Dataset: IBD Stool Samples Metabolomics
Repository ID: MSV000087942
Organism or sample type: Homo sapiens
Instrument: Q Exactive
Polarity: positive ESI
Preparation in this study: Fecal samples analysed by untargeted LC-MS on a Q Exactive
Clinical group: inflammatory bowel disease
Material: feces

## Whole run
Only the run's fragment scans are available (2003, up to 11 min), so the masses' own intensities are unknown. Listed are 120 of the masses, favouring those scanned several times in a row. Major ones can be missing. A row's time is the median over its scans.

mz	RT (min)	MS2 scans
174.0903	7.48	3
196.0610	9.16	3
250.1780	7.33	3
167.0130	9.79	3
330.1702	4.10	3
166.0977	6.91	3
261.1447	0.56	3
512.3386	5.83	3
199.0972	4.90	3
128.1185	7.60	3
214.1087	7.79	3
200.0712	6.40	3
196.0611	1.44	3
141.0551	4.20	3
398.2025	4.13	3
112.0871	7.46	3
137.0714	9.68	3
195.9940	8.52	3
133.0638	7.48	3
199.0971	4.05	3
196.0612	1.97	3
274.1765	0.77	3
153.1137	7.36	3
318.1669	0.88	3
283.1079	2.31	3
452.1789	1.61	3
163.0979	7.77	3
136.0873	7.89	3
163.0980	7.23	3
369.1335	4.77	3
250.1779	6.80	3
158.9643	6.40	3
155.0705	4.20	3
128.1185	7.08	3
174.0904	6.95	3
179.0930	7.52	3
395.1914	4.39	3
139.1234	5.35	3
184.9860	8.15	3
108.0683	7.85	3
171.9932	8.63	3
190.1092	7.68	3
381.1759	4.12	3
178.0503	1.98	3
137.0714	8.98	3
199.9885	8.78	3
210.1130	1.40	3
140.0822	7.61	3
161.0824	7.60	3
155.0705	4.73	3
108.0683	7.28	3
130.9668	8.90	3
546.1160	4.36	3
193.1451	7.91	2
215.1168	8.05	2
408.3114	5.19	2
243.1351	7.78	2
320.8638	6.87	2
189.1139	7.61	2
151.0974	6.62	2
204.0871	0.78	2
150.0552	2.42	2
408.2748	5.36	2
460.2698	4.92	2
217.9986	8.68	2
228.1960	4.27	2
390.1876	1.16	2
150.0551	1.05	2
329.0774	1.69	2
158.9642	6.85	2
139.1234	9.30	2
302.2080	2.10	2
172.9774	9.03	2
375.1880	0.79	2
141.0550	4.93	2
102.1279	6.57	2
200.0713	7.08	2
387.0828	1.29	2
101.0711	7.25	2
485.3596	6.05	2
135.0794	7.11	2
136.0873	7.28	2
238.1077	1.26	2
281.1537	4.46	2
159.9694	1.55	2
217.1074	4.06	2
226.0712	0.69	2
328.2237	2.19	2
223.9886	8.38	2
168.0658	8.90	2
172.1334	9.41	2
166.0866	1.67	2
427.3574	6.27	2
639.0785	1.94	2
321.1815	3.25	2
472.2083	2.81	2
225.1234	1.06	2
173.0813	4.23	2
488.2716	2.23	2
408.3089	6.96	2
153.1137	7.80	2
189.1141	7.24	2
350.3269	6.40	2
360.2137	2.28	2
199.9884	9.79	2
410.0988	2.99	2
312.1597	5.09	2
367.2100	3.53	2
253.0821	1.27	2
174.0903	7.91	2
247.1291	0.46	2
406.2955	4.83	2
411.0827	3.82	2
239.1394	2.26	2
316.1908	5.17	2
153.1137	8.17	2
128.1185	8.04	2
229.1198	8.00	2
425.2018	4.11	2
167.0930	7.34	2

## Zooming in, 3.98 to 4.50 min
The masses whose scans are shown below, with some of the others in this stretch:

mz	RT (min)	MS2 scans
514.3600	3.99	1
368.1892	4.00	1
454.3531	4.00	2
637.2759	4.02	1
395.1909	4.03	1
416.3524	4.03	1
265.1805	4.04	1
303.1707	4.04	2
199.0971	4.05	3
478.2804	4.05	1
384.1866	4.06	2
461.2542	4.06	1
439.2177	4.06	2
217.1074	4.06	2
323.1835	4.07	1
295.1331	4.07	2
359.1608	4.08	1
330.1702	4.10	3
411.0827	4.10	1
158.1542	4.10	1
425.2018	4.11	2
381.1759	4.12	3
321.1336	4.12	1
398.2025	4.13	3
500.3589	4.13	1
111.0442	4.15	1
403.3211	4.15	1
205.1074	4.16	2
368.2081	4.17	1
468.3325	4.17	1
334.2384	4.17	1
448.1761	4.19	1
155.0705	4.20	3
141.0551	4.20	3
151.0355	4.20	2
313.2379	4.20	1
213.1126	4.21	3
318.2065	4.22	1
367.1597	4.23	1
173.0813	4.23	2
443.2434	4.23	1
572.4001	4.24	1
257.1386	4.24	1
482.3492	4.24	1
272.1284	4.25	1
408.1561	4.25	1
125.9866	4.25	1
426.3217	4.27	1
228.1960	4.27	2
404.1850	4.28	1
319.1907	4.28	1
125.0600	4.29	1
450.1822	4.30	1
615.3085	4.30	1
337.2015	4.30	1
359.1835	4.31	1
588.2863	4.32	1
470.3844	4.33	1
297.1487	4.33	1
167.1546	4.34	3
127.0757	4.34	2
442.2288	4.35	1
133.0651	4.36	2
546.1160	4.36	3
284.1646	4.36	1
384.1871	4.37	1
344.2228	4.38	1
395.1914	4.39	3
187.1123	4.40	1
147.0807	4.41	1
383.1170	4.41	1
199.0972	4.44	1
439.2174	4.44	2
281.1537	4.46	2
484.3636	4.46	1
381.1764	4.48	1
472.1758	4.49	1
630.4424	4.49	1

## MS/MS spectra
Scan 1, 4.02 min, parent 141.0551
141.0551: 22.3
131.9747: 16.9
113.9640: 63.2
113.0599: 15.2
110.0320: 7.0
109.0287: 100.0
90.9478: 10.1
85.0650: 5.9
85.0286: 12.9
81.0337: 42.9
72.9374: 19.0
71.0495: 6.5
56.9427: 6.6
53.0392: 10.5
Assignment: Ion C7H9O3+, likely [M+H]+ of C7H8O3; structure open.
Fragment ions:
  53.0392 = C4H5+ (loss of C3H4O3)
  71.0495 = C4H7O+ (loss of C3H2O2)
  81.0337 = C5H5O+ (loss of C2H4O2)
  85.0286 = C4H5O2+ (loss of C3H4O)
  85.0650 = C5H9O+ (loss of C2O2)
  109.0287 = C6H5O2+ (loss of CH4O)
  113.0599 = C6H9O2+ (loss of CO)
  141.0551 = C7H9O3+ (precursor)

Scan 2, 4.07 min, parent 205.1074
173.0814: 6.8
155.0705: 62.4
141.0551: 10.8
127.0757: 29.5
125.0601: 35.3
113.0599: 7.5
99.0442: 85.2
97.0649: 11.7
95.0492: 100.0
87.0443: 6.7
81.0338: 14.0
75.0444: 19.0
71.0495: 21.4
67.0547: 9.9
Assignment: Composition C9H17O5+; not identified further.
Fragment ions:
  67.0547 = C5H7+ (loss of C4H10O5)
  71.0495 = C4H7O+ (loss of C5H10O4)
  75.0444 = C3H7O2+ (loss of C6H10O3)
  81.0338 = C5H5O+
  87.0443 = C4H7O2+ (loss of C5H10O3)
  95.0492 = C6H7O+
  97.0649 = C6H9O+ (loss of C3H8O4)
  99.0442 = C5H7O2+ (loss of C4H10O3)
  113.0599 = C6H9O2+ (loss of C3H8O3)
  125.0601 = C7H9O2+
  127.0757 = C7H11O2+ (loss of C2H6O3)
  141.0551 = C7H9O3+
  155.0705 = C8H11O3+
  173.0814 = C8H13O4+ (loss of CH4O)

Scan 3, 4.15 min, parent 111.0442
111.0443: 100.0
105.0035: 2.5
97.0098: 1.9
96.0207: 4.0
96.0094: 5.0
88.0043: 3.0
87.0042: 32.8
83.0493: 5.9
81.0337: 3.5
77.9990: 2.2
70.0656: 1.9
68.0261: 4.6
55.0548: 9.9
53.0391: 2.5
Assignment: Ion C6H7O2+, likely [M+H]+ of C6H6O2; structure open.

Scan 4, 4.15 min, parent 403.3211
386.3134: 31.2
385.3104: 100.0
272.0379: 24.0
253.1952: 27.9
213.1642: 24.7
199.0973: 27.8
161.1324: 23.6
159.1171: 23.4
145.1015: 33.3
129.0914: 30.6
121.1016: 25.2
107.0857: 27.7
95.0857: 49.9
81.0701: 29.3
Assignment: Neutral losses: H2O to 385.3104. Low-mass fragments fit 161.1324 C12H17+, 159.1171 C12H15+, 145.1015 C11H13+, 129.0914 C7H13O2+, 121.1016 C9H13+, 107.0857 C8H11+, 95.0857 C7H11+, 81.0701 C6H9+. Formula: undetermined. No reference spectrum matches.

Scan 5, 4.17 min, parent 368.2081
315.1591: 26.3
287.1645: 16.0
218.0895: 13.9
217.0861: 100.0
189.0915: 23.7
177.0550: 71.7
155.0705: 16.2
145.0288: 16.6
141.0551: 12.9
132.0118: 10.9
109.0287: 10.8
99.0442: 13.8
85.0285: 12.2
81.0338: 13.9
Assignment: Low-mass fragments fit 155.0705 C8H11O3+, 141.0551 C7H9O3+, 109.0287 C6H5O2+, 99.0442 C5H7O2+, 85.0285 C4H5O2+, 81.0338 C5H5O+. Formula: undetermined. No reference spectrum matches.

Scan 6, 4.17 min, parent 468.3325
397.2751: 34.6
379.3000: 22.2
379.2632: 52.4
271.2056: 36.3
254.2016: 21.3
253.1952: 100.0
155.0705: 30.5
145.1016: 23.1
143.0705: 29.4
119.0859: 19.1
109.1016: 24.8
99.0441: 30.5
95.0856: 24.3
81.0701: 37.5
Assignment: Ion C26H46NO6+, likely [M+NH4]+ of C26H42O6; structure open. Likely class: Steroids and steroid derivatives.
Fragment ions:
  81.0701 = C6H9+
  95.0856 = C7H11+
  99.0441 = C5H7O2+
  109.1016 = C8H13+
  119.0859 = C9H11+
  143.0705 = C7H11O3+
  145.1016 = C11H13+
  155.0705 = C8H11O3+
  253.1952 = C19H25+
  379.2632 = C26H35O2+
  397.2751 = C26H37O3+

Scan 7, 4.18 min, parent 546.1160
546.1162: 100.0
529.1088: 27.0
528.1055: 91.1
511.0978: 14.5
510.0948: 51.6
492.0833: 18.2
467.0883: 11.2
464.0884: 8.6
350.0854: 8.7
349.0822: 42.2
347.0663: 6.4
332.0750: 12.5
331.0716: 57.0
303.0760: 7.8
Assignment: Best ion formula, uncertain: C27H20N3O10+. The call may need more than this one scan.
Fragment ions:
  331.0716 = C19H11N2O4+
  347.0663 = C19H11N2O5+ (loss of C8H9NO5)
  349.0822 = C19H13N2O5+ (loss of C8H7NO5)
  464.0884 = C26H14N3O6+
  467.0883 = C26H15N2O7+ (loss of CH5NO3)
  492.0833 = C27H14N3O7+ (loss of 3 H2O)
  510.0948 = C27H16N3O8+ (loss of 2 H2O)
  528.1055 = C27H18N3O9+ (loss of H2O)
  546.1162 = C27H20N3O10+ (precursor)

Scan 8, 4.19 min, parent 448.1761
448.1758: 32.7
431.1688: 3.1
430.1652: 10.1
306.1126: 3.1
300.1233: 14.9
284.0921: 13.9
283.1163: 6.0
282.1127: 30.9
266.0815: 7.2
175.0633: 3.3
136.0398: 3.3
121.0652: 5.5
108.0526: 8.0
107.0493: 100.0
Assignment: Composition C26H26NO6+; not identified further.
Fragment ions:
  107.0493 = C7H7O+
  121.0652 = C8H9O+
  266.0815 = C16H12NO3+ (loss of C10H14O3)
  282.1127 = C17H16NO3+ (loss of C9H10O3)
  284.0921 = C16H14NO4+ (loss of C10H12O2)
  300.1233 = C17H18NO4+ (loss of C9H8O2)
  430.1652 = C26H24NO5+ (loss of H2O)
  448.1758 = C26H26NO6+ (precursor)

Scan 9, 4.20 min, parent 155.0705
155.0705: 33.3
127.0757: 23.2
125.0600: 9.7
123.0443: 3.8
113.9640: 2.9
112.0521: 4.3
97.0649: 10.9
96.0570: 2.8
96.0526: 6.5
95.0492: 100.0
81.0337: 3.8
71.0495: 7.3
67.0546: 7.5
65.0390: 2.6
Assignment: Composition C8H11O3+; not identified further.
Fragment ions:
  67.0546 = C5H7+ (loss of C3H4O3)
  71.0495 = C4H7O+ (loss of C4H4O2)
  95.0492 = C6H7O+ (loss of C2H4O2)
  97.0649 = C6H9O+ (loss of C2H2O2)
  125.0600 = C7H9O2+ (loss of CH2O)
  127.0757 = C7H11O2+ (loss of CO)
  155.0705 = C8H11O3+ (precursor)

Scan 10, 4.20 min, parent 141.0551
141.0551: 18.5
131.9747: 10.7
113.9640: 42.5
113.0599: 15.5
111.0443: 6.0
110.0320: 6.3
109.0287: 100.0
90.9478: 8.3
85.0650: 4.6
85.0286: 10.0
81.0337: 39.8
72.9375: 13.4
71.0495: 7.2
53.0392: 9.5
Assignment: Composition C7H9O3+; not identified further. Possibly formed in the source.
Fragment ions:
  53.0392 = C4H5+ (loss of C3H4O3)
  71.0495 = C4H7O+ (loss of C3H2O2)
  81.0337 = C5H5O+ (loss of C2H4O2)
  85.0286 = C4H5O2+ (loss of C3H4O)
  85.0650 = C5H9O+ (loss of C2O2)
  109.0287 = C6H5O2+ (loss of CH4O)
  111.0443 = C6H7O2+ (loss of CH2O)
  113.0599 = C6H9O2+ (loss of CO)
  141.0551 = C7H9O3+ (precursor)

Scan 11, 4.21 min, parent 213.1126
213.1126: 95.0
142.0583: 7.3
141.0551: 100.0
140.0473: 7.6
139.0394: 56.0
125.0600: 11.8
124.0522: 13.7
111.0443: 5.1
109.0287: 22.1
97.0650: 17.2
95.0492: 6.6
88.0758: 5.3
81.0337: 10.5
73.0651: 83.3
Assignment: Ion C11H17O4+, likely [M+H]+ of C11H16O4; structure open.
Fragment ions:
  73.0651 = C4H9O+ (loss of C7H8O3)
  81.0337 = C5H5O+ (loss of C6H12O3)
  95.0492 = C6H7O+ (loss of C5H10O3)
  97.0650 = C6H9O+ (loss of C5H8O3)
  109.0287 = C6H5O2+ (loss of C5H12O2)
  111.0443 = C6H7O2+ (loss of C5H10O2)
  124.0522 = C7H8O2+•
  125.0600 = C7H9O2+ (loss of C4H8O2)
  139.0394 = C7H7O3+ (loss of C4H10O)
  141.0551 = C7H9O3+ (loss of C4H8O)
  213.1126 = C11H17O4+ (precursor)

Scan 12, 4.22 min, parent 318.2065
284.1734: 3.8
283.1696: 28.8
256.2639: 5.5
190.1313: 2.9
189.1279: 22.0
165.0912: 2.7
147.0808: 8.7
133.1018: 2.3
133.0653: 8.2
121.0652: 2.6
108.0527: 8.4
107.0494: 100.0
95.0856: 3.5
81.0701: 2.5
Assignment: [M+NH4]+ of C19H24O3, probably Centrolobol, Oc1ccc(CCCCC(O)CCc2ccc(O)cc2)cc1.
Fragment ions:
  107.0494 = C7H7O+ hydroxybenzyl
  133.0653 = C9H9O+ (loss of C10H19NO2)
  147.0808 = C10H11O+ (loss of C9H17NO2)
  189.1279 = C13H17O+ (loss of C6H11NO2)
  283.1696 = C19H23O2+ (loss of H2O + NH3)
Structure candidates for C19H24O3 [M+NH4]+, most likely first:
  Centrolobol, Oc1ccc(CCCCC(O)CCc2ccc(O)cc2)cc1: 82%
  not listed: 18%

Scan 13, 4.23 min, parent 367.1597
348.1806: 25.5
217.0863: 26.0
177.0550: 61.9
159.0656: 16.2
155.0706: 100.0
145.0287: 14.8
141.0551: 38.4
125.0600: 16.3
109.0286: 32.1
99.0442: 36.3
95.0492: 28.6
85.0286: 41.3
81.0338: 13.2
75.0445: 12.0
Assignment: Best ion formula, uncertain: C15H27O10+.
Fragment ions:
  75.0445 = C3H7O2+
  81.0338 = C5H5O+
  85.0286 = C4H5O2+
  95.0492 = C6H7O+
  99.0442 = C5H7O2+
  109.0286 = C6H5O2+
  125.0600 = C7H9O2+
  141.0551 = C7H9O3+
  145.0287 = C9H5O2+
  155.0706 = C8H11O3+
  159.0656 = C7H11O4+
  177.0550 = C10H9O3+
  217.0863 = C13H13O3+

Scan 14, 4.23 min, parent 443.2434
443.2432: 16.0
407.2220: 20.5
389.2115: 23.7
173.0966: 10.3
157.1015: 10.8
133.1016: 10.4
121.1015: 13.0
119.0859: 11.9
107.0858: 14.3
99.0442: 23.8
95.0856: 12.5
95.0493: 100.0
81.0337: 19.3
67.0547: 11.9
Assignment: Composition C26H35O6+; not identified further.
Fragment ions:
  67.0547 = C5H7+
  81.0337 = C5H5O+
  95.0493 = C6H7O+
  95.0856 = C7H11+
  99.0442 = C5H7O2+
  107.0858 = C8H11+
  119.0859 = C9H11+
  121.1015 = C9H13+
  133.1016 = C10H13+
  157.1015 = C12H13+
  173.0966 = C12H13O+
  389.2115 = C26H29O3+ (loss of 3 H2O)
  407.2220 = C26H31O4+ (loss of 2 H2O)
  443.2432 = C26H35O6+ (precursor)

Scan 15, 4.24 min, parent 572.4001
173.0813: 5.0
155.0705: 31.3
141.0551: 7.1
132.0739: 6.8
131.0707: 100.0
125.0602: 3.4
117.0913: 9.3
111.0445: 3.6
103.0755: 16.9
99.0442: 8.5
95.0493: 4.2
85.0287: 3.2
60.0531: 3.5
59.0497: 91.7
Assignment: Ion C27H58NO11+, likely [M+NH4]+ of C27H54O11; structure open.
Fragment ions:
  59.0497 = C3H7O+
  95.0493 = C6H7O+
  99.0442 = C5H7O2+
  103.0755 = C5H11O2+
  117.0913 = C6H13O2+
  131.0707 = C6H11O3+
  141.0551 = C7H9O3+
  155.0705 = C8H11O3+
  173.0813 = C8H13O4+
Structure candidates for C27H54O11 [M+NH4]+, most likely first:
  CC(O)COC(C)COC(C)COC(C)COC(C)COC(C)COC(C)COC(C)COC(C)C(=O)O (in silico): 10%
  CC(O)COC(C)COC(C)COC(C)C(=O)OC(C)COC(C)COC(C)COC(C)COC(C)CO: 8%
  CC(O)COC(C)COC(C)COC(C)COC(C)COC(C)COC(C)COC(C)COCCC(=O)O: 7%
  not listed: 75%

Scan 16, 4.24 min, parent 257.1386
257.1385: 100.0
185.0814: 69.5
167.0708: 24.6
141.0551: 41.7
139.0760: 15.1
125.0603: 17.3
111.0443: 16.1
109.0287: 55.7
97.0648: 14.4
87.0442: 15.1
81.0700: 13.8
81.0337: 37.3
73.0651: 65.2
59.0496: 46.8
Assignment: Best ion formula, uncertain: C13H21O5+. The call may need more than this one scan.
Fragment ions:
  59.0496 = C3H7O+ (loss of C10H14O4)
  73.0651 = C4H9O+ (loss of C9H12O4)
  81.0337 = C5H5O+ (loss of C8H16O4)
  81.0700 = C6H9+ (loss of C7H12O5)
  87.0442 = C4H7O2+ (loss of C9H14O3)
  97.0648 = C6H9O+ (loss of C7H12O4)
  109.0287 = C6H5O2+ (loss of C7H16O3)
  111.0443 = C6H7O2+ (loss of C7H14O3)
  125.0603 = C7H9O2+ (loss of C6H12O3)
  139.0760 = C8H11O2+ (loss of C5H10O3)
  141.0551 = C7H9O3+ (loss of C6H12O2)
  167.0708 = C9H11O3+ (loss of C4H10O2)
  185.0814 = C9H13O4+ (loss of C4H8O)
  257.1385 = C13H21O5+ (precursor)

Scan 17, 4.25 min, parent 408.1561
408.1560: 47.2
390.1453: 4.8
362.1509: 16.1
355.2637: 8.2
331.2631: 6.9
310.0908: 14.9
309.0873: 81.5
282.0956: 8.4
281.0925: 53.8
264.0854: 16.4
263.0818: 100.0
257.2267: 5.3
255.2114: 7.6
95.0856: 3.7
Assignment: Ion C22H22N3O5+, likely [M+H]+ of C22H21N3O5; structure open.
Fragment ions:
  263.0818 = C16H11N2O2+ (loss of C6H11NO3)
  281.0925 = C16H13N2O3+ (loss of C6H9NO2)
  309.0873 = C17H13N2O4+ (loss of C5H9NO)
  362.1509 = C21H20N3O3+ (loss of CH2O2)
  390.1453 = C22H20N3O4+ (loss of H2O)
  408.1560 = C22H22N3O5+ (precursor)
Structure candidates for C22H21N3O5 [M+H]+, most likely first:
  CC(C)C(NC(=O)c1cc2c([nH]c3ccccc32)c(-c2ccc(CO)o2)n1)C(=O)O (in silico): 23%
  not listed: 77%

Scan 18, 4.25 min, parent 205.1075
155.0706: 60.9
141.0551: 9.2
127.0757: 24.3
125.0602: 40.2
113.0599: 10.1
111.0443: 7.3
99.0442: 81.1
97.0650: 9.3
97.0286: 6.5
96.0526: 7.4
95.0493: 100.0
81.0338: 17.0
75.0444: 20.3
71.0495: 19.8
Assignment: Composition C9H17O5+; not identified further.
Fragment ions:
  71.0495 = C4H7O+ (loss of C5H10O4)
  75.0444 = C3H7O2+ (loss of C6H10O3)
  81.0338 = C5H5O+
  95.0493 = C6H7O+
  97.0286 = C5H5O2+
  97.0650 = C6H9O+ (loss of C3H8O4)
  99.0442 = C5H7O2+ (loss of C4H10O3)
  111.0443 = C6H7O2+
  113.0599 = C6H9O2+ (loss of C3H8O3)
  125.0602 = C7H9O2+
  127.0757 = C7H11O2+ (loss of C2H6O3)
  141.0551 = C7H9O3+
  155.0706 = C8H11O3+

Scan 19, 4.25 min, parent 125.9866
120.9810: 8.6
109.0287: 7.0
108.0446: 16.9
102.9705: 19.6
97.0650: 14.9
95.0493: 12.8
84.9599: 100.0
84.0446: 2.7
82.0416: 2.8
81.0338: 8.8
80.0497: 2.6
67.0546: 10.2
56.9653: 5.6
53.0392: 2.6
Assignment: Reads as calcium adduct ion (CaC3H4NO2+).

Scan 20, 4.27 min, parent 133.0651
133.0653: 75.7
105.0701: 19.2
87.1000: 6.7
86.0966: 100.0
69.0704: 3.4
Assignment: Neutral losses: CO to 105.0701. Low-mass fragments fit 105.0701 C8H9+, 86.0966 C5H12N+. Formula: undetermined. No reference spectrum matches.

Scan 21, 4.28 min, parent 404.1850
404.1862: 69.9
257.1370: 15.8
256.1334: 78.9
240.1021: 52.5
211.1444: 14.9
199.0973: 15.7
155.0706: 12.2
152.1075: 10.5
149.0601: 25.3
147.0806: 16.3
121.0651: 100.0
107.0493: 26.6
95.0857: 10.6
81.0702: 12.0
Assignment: Low-mass fragments fit 155.0706 C8H11O3+, 152.1075 C9H14NO+, 121.0651 C8H9O+, 107.0493 C7H7O+, 95.0857 C7H11+, 81.0702 C6H9+. Formula candidates: C17H30N3O6S+, score 0.47. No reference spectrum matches.

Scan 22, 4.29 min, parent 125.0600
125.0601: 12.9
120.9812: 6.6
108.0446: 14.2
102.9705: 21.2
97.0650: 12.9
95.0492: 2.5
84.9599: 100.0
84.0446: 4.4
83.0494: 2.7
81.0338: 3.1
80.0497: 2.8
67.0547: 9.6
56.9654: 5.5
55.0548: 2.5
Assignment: Composition C7H9O2+; not identified further. Possibly formed in the source. Some main peaks are unassigned, so the spectrum may be mixed.

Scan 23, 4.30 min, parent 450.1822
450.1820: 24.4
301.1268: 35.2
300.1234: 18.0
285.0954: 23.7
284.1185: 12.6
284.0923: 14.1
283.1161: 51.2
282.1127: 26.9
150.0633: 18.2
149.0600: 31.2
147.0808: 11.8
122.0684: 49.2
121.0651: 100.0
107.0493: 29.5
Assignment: Low-mass fragments fit 121.0651 C8H9O+, 107.0493 C7H7O+. Formula: undetermined. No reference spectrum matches.

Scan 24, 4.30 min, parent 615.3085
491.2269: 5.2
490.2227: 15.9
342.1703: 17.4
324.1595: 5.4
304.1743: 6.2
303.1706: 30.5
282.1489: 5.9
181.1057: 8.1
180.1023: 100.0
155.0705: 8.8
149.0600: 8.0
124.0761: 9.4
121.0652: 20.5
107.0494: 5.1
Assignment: Low-mass fragments fit 155.0705 C8H11O3+, 124.0761 C7H10NO+, 121.0652 C8H9O+, 107.0494 C7H7O+. Formula: undetermined. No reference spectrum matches.

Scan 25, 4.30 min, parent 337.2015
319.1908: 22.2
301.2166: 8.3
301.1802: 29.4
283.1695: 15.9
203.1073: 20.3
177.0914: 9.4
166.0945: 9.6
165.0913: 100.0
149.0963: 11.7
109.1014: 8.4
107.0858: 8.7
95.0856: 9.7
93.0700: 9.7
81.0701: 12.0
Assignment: Composition C19H29O5+; not identified further.
Fragment ions:
  81.0701 = C6H9+
  93.0700 = C7H9+
  95.0856 = C7H11+
  107.0858 = C8H11+
  109.1014 = C8H13+
  149.0963 = C10H13O+ (loss of C9H16O4)
  165.0913 = C10H13O2+ (loss of C9H16O3)
  177.0914 = C11H13O2+ (loss of C8H16O3)
  203.1073 = C13H15O2+ (loss of C6H14O3)
  283.1695 = C19H23O2+ (loss of 3 H2O)
  301.1802 = C19H25O3+ (loss of 2 H2O)
  319.1908 = C19H27O4+ (loss of H2O)

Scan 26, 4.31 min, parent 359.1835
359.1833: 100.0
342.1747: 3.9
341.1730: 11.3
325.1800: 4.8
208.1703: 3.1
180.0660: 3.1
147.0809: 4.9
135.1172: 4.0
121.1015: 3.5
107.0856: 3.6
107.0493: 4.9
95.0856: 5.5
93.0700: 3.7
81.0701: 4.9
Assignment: Neutral losses: H2O to 341.1730. Low-mass fragments fit 135.1172 C10H15+, 121.1015 C9H13+, 107.0856 C8H11+, 107.0493 C7H7O+, 95.0856 C7H11+, 93.0700 C7H9+, 81.0701 C6H9+. Formula: undetermined. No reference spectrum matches.

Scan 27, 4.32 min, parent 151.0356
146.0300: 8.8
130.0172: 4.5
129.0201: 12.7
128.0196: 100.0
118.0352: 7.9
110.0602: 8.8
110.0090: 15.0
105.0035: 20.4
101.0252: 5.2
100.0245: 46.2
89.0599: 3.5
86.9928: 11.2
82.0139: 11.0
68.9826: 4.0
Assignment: Reads as magnesium adduct ion (MgC5H7N2O2+).

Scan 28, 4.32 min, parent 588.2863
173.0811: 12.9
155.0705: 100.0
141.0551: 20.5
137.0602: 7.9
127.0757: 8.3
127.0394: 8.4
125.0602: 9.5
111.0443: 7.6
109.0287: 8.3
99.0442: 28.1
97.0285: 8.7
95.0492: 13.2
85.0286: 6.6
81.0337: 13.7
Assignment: Best ion formula, uncertain: C24H46NO15+.
Fragment ions:
  81.0337 = C5H5O+
  85.0286 = C4H5O2+
  95.0492 = C6H7O+
  97.0285 = C5H5O2+
  99.0442 = C5H7O2+
  109.0287 = C6H5O2+
  111.0443 = C6H7O2+
  125.0602 = C7H9O2+
  127.0394 = C6H7O3+
  127.0757 = C7H11O2+
  137.0602 = C8H9O2+
  141.0551 = C7H9O3+
  155.0705 = C8H11O3+
  173.0811 = C8H13O4+

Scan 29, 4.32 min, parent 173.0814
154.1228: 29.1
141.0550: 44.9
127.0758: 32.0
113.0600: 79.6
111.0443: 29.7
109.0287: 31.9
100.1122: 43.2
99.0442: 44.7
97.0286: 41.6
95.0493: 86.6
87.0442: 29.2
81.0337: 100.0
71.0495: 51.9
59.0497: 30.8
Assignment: Neutral losses: CH4O to 141.0550, CH2O2 to 127.0758, C2H4O2 to 113.0600. Low-mass fragments fit 141.0550 C7H9O3+, 127.0758 C7H11O2+, 113.0600 C6H9O2+, 111.0443 C6H7O2+, 99.0442 C5H7O2+, 97.0286 C5H5O2+, 95.0493 C6H7O+, 87.0442 C4H7O2+, 81.0337 C5H5O+, 71.0495 C4H7O+, 59.0497 C3H7O+. Formula: undetermined. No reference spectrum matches.

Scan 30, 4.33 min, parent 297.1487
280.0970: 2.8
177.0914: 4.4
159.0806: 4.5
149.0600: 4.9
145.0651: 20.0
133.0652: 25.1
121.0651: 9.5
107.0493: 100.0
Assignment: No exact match. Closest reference: Enterodiol, OCC(Cc1cccc(O)c1)C(CO)Cc1cccc(O)c1 ([M+H-H2O]+ 285.1485), shifted by +12.0000 (+C). Ion formula C19H21O3+. The link is tentative.
Fragment ions:
  107.0493 = C7H7O+ (loss of C12H14O2)
  121.0651 = C8H9O+ (loss of C11H12O2)
  133.0652 = C9H9O+ (loss of C10H12O2)
  145.0651 = C10H9O+ (loss of C9H12O2)
  159.0806 = C11H11O+ (loss of C8H10O2)

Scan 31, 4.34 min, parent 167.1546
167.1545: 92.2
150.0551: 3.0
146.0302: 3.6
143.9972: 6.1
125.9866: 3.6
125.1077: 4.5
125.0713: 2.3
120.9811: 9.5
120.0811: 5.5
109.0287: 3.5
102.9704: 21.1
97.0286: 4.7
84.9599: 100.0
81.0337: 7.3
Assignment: Best ion formula, uncertain: C10H19N2+. The call may need more than this one scan. Some main peaks are unassigned, so the spectrum may be mixed.

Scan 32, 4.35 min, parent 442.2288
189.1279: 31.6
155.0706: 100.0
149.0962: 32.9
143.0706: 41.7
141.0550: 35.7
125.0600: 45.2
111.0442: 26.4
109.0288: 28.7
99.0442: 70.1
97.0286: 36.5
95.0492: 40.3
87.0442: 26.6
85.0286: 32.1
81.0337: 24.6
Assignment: Ion C18H36NO11+, likely [M+NH4]+ of C18H32O11; structure open.
Fragment ions:
  81.0337 = C5H5O+
  85.0286 = C4H5O2+
  87.0442 = C4H7O2+
  95.0492 = C6H7O+
  97.0286 = C5H5O2+
  99.0442 = C5H7O2+
  109.0288 = C6H5O2+
  111.0442 = C6H7O2+
  125.0600 = C7H9O2+
  141.0550 = C7H9O3+
  143.0706 = C7H11O3+
  149.0962 = C10H13O+
  155.0706 = C8H11O3+
  189.1279 = C13H17O+

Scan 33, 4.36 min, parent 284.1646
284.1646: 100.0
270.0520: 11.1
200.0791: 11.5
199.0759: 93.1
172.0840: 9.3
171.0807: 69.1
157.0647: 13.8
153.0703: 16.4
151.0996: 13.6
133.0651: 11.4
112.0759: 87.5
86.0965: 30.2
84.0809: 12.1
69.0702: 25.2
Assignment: Ion C18H22NO2+, likely [M+H]+ of C18H21NO2; structure open.
Fragment ions:
  69.0702 = C5H9+
  84.0809 = C5H10N+
  86.0965 = C5H12N+ (loss of C13H10O2)
  112.0759 = C6H10NO+ (loss of C12H12O)
  133.0651 = C9H9O+ (loss of C9H13NO)
  151.0996 = C9H13NO+•
  153.0703 = C12H9+ (loss of C6H13NO2)
  157.0647 = C11H9O+ (loss of C7H13NO)
  171.0807 = C12H11O+ (loss of C6H11NO)
  199.0759 = C13H11O2+ (loss of C5H11N)
  284.1646 = C18H22NO2+ (precursor)
Structure candidates for C18H21NO2 [M+H]+, most likely first:
  O=C(C=CC=CC=Cc1ccc(O)cc1)N1CCCCC1 (in silico): 14%
  not listed: 86%

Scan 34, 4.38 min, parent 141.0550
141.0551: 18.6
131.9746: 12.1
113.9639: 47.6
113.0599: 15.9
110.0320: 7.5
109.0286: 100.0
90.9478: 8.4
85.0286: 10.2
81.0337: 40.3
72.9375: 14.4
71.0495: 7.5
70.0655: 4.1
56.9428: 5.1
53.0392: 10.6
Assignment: Ion C7H9O3+, likely [M+H]+ of C7H8O3; structure open.
Fragment ions:
  53.0392 = C4H5+ (loss of C3H4O3)
  71.0495 = C4H7O+ (loss of C3H2O2)
  81.0337 = C5H5O+ (loss of C2H4O2)
  85.0286 = C4H5O2+ (loss of C3H4O)
  109.0286 = C6H5O2+ (loss of CH4O)
  113.0599 = C6H9O2+ (loss of CO)
  141.0551 = C7H9O3+ (precursor)

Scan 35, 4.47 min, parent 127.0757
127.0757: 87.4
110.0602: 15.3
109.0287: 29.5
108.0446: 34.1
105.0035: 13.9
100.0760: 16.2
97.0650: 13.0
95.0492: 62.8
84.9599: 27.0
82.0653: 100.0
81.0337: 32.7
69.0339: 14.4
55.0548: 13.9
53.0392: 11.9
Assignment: Ion C7H11O2+, likely [M+H]+ of C7H10O2; structure open.

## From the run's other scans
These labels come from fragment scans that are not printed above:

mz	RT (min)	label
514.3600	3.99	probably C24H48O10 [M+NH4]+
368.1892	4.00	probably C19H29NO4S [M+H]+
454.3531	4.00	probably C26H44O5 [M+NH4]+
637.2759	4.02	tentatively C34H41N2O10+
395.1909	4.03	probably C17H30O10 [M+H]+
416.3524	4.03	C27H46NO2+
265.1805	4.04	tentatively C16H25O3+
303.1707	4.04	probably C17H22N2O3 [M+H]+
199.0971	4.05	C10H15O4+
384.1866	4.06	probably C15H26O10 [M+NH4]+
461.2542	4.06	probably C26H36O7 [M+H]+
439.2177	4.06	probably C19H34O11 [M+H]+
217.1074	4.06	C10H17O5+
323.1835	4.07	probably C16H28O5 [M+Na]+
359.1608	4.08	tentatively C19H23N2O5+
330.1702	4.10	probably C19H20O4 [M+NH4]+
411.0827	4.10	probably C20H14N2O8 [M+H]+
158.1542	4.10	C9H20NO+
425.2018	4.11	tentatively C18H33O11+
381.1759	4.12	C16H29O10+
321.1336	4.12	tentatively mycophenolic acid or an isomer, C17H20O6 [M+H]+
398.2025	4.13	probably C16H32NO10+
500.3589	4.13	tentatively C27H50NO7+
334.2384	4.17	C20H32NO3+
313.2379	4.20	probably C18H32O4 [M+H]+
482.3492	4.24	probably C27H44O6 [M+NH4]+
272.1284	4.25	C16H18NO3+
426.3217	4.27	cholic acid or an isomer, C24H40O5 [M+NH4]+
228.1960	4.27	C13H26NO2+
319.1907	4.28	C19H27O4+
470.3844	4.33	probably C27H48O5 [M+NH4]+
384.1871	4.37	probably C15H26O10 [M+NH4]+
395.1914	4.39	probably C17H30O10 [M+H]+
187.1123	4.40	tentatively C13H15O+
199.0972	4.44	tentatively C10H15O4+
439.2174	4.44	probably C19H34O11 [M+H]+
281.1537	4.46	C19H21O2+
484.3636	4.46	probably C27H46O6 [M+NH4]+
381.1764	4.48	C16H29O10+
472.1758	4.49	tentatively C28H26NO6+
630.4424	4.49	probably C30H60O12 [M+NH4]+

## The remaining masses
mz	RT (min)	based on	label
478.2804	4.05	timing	probably [M+NH4]+ of the molecule that gives 461.2542 (C26H36O7)
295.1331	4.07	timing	probably [M+H-H2O]+ of the molecule that gives 330.1702 (C19H20O4)
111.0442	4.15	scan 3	probably C6H6O2 [M+H]+
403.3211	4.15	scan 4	no label
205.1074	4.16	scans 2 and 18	C9H17O5+
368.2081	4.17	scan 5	no label
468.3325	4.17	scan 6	probably C26H42O6 [M+NH4]+
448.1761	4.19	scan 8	C26H26NO6+
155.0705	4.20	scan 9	C8H11O3+
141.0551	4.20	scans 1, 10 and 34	probably C7H8O3 [M+H]+
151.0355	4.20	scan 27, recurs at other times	probably a magnesium adduct ion (perhaps background, or a peak's tail)
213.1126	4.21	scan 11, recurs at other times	probably C11H16O4 [M+H]+ (perhaps background, or a peak's tail)
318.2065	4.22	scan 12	likely Centrolobol, C19H24O3 [M+NH4]+
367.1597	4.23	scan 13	tentatively C15H27O10+
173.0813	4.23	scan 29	no label
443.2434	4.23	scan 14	C26H35O6+
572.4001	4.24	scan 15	probably C27H54O11 [M+NH4]+
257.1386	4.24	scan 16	tentatively C13H21O5+
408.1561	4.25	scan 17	probably C22H21N3O5 [M+H]+
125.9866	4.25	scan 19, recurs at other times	probably a calcium adduct ion (perhaps background, or a peak's tail)
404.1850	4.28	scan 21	no label
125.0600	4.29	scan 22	probably C7H9O2+ (the spectrum may be mixed)
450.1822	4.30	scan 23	no label
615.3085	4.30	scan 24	no label
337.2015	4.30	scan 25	C19H29O5+
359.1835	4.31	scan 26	no label
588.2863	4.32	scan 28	tentatively C24H46NO15+
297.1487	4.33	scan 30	C19H21O3+
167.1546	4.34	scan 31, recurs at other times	tentatively C10H19N2+ (the spectrum may be mixed) (perhaps background, or a peak's tail)
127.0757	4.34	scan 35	probably C7H10O2 [M+H]+
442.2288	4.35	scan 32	probably C18H32O11 [M+NH4]+
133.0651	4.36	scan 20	no label
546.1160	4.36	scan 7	tentatively C27H20N3O10+
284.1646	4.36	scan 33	probably C18H21NO2 [M+H]+
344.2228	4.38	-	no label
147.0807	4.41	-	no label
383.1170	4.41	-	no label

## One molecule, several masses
- At 4.06 min, 2 masses probably come from one molecule, C26H36O7: 461.2542 [M+H]+ and 478.2804 [M+NH4]+.
- At 4.10 min, 2 masses probably come from one molecule, C19H20O4: 330.1702 [M+NH4]+ and 295.1331 [M+H-H2O]+.